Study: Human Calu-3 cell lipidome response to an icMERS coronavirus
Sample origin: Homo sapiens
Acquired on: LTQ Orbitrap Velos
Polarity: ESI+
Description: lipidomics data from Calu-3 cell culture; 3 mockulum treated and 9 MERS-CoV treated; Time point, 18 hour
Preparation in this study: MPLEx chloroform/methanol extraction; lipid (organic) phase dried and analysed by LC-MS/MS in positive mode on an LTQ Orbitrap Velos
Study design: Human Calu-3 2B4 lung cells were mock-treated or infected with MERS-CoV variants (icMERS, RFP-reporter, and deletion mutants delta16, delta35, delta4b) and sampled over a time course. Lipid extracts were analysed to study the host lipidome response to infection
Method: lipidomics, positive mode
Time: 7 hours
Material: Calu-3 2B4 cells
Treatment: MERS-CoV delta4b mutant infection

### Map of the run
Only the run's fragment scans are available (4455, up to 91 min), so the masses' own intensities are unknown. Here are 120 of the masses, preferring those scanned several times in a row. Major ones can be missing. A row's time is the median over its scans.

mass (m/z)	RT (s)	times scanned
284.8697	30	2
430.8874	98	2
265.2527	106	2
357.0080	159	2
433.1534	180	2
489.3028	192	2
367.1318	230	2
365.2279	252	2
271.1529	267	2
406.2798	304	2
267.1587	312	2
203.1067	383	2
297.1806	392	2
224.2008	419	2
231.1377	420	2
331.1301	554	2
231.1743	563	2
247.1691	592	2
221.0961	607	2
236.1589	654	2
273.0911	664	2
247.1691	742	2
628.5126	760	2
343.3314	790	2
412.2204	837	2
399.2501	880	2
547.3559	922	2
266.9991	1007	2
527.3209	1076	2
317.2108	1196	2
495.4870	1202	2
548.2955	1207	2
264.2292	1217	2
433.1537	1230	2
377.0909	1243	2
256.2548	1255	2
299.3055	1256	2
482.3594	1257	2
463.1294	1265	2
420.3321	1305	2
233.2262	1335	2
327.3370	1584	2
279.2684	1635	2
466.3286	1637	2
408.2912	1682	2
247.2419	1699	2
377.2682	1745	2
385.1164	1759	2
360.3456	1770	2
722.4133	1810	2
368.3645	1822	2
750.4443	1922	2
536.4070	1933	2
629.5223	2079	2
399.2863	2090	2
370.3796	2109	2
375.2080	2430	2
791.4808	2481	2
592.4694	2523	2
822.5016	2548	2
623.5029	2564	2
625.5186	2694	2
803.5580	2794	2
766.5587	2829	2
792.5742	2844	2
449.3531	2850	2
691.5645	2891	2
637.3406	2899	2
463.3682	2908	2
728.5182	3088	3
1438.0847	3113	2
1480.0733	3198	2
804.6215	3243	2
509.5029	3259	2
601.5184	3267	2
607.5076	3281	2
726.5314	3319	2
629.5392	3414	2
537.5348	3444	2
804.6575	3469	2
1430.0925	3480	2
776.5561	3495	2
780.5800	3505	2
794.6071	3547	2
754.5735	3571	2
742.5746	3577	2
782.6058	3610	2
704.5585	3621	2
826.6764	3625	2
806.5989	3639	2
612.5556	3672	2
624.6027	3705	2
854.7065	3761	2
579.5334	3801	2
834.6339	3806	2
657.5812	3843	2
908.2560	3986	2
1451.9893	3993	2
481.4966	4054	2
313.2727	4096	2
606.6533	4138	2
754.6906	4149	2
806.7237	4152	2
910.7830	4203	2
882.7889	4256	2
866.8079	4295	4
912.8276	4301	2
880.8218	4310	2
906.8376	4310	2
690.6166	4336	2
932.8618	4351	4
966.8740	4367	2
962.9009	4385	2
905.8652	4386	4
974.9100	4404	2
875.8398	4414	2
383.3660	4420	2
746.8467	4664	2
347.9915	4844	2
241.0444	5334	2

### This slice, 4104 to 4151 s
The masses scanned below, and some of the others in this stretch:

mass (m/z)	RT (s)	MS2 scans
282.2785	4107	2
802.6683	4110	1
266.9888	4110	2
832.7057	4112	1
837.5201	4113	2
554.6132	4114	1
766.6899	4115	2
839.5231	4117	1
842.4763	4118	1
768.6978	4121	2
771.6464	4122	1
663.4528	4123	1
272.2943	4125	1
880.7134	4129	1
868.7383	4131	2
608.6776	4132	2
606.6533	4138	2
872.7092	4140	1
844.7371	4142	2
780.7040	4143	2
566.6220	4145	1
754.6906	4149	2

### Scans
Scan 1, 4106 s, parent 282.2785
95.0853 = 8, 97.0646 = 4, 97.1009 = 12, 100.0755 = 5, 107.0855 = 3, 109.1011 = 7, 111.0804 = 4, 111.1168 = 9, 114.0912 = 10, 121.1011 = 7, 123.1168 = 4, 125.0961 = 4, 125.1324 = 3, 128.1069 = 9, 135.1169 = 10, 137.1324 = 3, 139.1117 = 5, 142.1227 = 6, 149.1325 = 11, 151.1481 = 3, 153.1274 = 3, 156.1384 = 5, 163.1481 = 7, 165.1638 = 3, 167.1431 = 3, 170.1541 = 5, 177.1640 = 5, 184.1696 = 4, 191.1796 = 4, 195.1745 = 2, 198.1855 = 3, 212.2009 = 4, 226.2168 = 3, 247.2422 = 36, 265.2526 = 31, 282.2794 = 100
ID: Tentatively the lipid FA 18:1 amide (C18H35NO, [M+H]+).
Peaks:
95.0853: C7H11+
97.0646: C6H9O+
97.1009: C7H13+
100.0755: C5H10NO+
107.0855: C8H11+
109.1011: C8H13+
111.0804: C7H11O+
111.1168: C8H15+
114.0912: C6H12NO+
121.1011: C9H13+
123.1168: C9H15+
125.0961: C8H13O+
125.1324: C9H17+
128.1069: C7H14NO+
135.1169: C10H15+
137.1324: C10H17+
139.1117: C9H15O+
142.1227: C8H16NO+
149.1325: C11H17+
151.1481: C11H19+
153.1274: C10H17O+
156.1384: C9H18NO+
165.1638: C12H21+
167.1431: C11H19O+
170.1541: C10H20NO+
184.1696: C11H22NO+ (loss of C7H14)
195.1745: C13H23O+ (loss of C5H13N)
198.1855: C12H24NO+ (loss of C6H12)
212.2009: C13H26NO+ (loss of C5H10)
226.2168: C14H28NO+ (loss of C4H8)
247.2422: C18H31+ (loss of H2O + NH3)
265.2526: C18H33O+ (loss of NH3)
282.2794: C18H36NO+ (precursor)

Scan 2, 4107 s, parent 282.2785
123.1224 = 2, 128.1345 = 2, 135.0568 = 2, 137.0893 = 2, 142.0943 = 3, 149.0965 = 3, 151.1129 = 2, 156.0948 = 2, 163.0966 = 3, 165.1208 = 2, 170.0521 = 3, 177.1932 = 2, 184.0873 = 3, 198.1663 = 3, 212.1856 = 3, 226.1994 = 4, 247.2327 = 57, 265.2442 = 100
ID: Ion formula probably C18H36NO+. Some main peaks are unassigned, so the spectrum may be mixed.

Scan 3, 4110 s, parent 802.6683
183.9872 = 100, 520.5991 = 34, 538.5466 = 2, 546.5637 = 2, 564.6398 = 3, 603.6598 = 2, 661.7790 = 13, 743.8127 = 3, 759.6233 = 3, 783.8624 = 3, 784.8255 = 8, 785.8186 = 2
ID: Ion formula probably C46H93NO7P+. This scan alone may not settle the call.

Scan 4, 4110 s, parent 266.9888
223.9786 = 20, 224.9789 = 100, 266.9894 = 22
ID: Likely inorganic or metal-containing ion.

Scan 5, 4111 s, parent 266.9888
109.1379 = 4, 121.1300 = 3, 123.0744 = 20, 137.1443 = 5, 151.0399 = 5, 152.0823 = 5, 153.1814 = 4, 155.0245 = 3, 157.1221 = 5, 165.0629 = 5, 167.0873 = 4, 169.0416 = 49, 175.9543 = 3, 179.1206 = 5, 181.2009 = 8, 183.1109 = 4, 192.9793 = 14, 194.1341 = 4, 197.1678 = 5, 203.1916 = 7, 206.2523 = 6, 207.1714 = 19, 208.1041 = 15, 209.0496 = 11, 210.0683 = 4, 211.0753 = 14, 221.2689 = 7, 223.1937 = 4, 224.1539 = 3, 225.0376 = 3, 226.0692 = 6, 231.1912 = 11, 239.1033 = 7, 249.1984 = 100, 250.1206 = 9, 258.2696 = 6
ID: Likely inorganic or metal-containing ion. This scan alone may not settle the call.

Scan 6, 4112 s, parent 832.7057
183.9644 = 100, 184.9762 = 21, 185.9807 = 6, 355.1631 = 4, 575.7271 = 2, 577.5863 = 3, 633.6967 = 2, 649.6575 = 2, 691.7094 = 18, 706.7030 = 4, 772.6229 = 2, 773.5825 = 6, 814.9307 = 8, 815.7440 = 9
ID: Tentatively the lipid PE O-43:1 (C48H96NO7P, [M+H]+). The selected precursor is its M+2 isotope peak.

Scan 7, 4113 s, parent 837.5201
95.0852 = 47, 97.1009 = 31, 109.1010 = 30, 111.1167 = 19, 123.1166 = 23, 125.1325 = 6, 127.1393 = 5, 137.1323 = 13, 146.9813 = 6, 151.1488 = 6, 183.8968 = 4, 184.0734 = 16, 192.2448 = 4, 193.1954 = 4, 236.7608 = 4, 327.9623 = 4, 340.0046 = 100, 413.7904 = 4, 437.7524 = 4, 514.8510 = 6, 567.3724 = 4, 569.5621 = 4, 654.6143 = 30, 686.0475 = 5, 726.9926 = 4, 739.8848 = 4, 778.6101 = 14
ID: By mass alone: 151.1488 C11H19+, 137.1323 C10H17+, 125.1325 C9H17+, 123.1166 C9H15+, 111.1167 C8H15+, 109.1010 C8H13+, 97.1009 C7H13+, 95.0852 C7H11+. Formula: undetermined. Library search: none.

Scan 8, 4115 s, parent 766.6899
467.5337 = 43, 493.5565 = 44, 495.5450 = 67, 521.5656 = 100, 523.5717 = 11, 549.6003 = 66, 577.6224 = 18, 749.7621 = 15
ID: The ion is C47H92NO6+. This scan alone may not settle the call.

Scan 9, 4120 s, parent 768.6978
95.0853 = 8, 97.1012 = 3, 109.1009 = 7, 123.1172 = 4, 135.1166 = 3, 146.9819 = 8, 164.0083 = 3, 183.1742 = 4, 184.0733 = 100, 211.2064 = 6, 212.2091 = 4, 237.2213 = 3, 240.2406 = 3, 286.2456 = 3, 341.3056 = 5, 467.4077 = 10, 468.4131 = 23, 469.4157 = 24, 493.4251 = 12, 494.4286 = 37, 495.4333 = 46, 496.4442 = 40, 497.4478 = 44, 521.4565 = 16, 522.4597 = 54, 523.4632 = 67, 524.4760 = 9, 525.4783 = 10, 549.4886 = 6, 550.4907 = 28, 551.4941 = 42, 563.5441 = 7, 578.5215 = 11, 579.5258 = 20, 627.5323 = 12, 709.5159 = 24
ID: By mass alone: 109.1009 C8H13+, 95.0853 C7H11+. Formula: undetermined. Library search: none.

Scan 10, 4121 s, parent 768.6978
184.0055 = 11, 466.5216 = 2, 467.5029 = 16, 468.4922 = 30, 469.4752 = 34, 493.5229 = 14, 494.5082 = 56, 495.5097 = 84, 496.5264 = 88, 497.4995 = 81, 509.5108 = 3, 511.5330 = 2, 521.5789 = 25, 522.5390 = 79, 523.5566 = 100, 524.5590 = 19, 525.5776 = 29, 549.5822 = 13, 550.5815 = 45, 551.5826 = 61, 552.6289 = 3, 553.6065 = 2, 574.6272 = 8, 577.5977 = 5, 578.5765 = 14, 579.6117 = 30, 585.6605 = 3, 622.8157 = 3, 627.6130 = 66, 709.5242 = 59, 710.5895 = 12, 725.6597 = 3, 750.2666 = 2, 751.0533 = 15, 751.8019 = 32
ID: Ion formula probably C47H92NO6+. The selected precursor is its M+2 isotope peak.

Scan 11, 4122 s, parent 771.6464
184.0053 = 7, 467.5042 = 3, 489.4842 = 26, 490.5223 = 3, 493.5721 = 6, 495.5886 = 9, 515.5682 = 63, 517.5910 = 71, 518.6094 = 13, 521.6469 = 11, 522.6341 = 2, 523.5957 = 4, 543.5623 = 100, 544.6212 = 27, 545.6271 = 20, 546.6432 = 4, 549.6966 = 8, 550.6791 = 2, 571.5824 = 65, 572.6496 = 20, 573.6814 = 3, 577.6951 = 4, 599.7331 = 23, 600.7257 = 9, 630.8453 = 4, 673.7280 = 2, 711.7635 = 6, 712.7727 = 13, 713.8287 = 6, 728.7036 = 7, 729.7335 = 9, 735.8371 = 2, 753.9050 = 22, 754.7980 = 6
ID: The ion is C47H88NaO6+. This scan alone may not settle the call.

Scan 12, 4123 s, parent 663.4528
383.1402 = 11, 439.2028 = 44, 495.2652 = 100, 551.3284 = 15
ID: Likely Tris(2,4-di-tert-butylphenyl)phosphate, CC(C)(C)c1ccc(OP(=O)(Oc2ccc(C(C)(C)C)cc2C(C)(C)C)Oc2ccc(C(C)(C)C)cc2C(C)(C)C)c(C(C)(C)C)c1 or a close isomer (C42H63O4P, [M+H]+). Likely class: Organic phosphoric acids and derivatives.
Chance of each structure for C42H63O4P [M+H]+:
Tris(2,4-di-tert-butylphenyl)phosphate, CC(C)(C)c1ccc(OP(=O)(Oc2ccc(C(C)(C)C)cc2C(C)(C)C)Oc2ccc(C(C)(C)C)cc2C(C)(C)C)c(C(C)(C)C)c1: 0.43
tris(3,5-ditert-butylphenyl) phosphate, CC(C)(C)c1cc(OP(=O)(Oc2cc(C(C)(C)C)cc(C(C)(C)C)c2)Oc2cc(C(C)(C)C)cc(C(C)(C)C)c2)cc(C(C)(C)C)c1: 0.03
something else: 0.54
Peaks:
383.1402: C22H24O4P+
439.2028: C26H32O4P+
495.2652: C30H40O4P+
551.3284: C34H48O4P+

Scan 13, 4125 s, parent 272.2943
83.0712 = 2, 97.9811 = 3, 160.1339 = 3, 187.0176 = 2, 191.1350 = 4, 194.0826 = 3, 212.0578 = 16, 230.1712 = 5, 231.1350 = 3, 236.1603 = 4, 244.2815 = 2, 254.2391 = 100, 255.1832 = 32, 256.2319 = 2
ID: The ion is C17H38NO+. This scan alone may not settle the call.

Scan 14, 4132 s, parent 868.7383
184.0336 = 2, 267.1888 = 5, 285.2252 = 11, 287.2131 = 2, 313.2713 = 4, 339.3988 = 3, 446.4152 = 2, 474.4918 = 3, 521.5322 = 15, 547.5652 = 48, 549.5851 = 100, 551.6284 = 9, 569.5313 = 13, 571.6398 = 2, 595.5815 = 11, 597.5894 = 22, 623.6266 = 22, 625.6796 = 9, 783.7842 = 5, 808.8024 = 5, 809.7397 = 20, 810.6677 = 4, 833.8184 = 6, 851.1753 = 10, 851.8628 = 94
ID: The ion is C55H98NO6+.

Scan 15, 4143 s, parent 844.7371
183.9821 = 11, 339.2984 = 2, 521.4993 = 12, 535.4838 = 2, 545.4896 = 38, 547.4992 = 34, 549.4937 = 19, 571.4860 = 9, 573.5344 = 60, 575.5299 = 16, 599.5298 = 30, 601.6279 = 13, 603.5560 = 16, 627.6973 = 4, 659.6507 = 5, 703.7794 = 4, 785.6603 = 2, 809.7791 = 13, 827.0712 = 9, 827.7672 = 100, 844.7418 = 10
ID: Ion formula probably C53H98NO6+.

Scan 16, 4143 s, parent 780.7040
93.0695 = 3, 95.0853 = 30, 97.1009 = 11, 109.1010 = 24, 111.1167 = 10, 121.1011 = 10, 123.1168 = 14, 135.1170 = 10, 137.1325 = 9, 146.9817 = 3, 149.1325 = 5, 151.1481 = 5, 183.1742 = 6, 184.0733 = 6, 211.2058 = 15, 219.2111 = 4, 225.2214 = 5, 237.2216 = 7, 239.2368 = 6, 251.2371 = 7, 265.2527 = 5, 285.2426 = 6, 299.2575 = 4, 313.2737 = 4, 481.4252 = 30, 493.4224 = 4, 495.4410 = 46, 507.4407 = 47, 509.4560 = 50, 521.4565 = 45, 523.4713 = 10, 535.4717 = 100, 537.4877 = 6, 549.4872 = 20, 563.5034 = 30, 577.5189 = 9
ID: Lipid: TG 45:1 (C48H90O6, [M+NH4]+).
Peaks:
95.0853: C7H11+
97.1009: C7H13+
109.1010: C8H13+
111.1167: C8H15+
121.1011: C9H13+
123.1168: C9H15+
135.1170: C10H15+
137.1325: C10H17+
149.1325: C11H17+
151.1481: C11H19+
183.1742: C12H23O+
211.2058: C14H27O+
219.2111: C16H27+
225.2214: C15H29O+
237.2216: C16H29O+
239.2368: C16H31O+
251.2371: C17H31O+
265.2527: C18H33O+
285.2426: C17H33O3+
313.2737: C19H37O3+
481.4252: C30H57O4+
495.4410: C31H59O4+
507.4407: C32H59O4+
509.4560: C32H61O4+
521.4565: C33H61O4+
523.4713: C33H63O4+
535.4717: C34H63O4+
537.4877: C34H65O4+
549.4872: C35H65O4+
563.5034: C36H67O4+
577.5189: C37H69O4+

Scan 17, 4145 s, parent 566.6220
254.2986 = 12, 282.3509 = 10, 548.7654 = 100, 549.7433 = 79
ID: The ion is C38H80NO+. This scan alone may not settle the call.

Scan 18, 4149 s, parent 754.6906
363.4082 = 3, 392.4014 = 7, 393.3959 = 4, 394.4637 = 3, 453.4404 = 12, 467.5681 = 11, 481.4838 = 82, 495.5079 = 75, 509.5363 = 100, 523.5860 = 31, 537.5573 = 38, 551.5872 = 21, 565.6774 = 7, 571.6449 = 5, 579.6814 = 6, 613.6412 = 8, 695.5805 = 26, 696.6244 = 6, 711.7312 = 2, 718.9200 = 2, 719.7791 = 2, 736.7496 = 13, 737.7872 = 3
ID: The ion is C46H92NO6+. This scan alone may not settle the call.

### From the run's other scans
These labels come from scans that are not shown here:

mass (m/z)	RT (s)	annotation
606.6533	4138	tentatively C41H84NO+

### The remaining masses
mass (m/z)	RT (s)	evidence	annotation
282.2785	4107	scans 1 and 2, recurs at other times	tentatively FA 18:1 amide, C18H35NO [M+H]+, usually a lab contaminant (perhaps background, or a peak's tail)
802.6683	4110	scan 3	tentatively C46H93NO7P+
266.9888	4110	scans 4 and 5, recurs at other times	probably an inorganic or metal-containing ion (perhaps background, or a peak's tail)
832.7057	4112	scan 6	perhaps an isotope peak of C48H97NO7P+
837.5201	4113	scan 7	unassigned
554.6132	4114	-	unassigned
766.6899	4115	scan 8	probably C47H92NO6+
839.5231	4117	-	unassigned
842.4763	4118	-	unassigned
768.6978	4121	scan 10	perhaps an isotope peak of C47H92NO6+
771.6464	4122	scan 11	probably C47H88NaO6+
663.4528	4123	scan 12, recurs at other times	likely Tris(2,4-di-tert-butylphenyl)phosphate or an isomer, C42H63O4P [M+H]+, usually a lab contaminant (perhaps background, or a peak's tail)
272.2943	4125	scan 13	probably C17H38NO+
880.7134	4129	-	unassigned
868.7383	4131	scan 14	probably C55H98NO6+
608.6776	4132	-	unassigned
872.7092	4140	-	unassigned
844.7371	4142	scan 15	tentatively C53H98NO6+
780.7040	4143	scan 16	TG 45:1, C48H90O6 [M+NH4]+
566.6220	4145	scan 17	probably C38H80NO+
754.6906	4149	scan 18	probably C46H92NO6+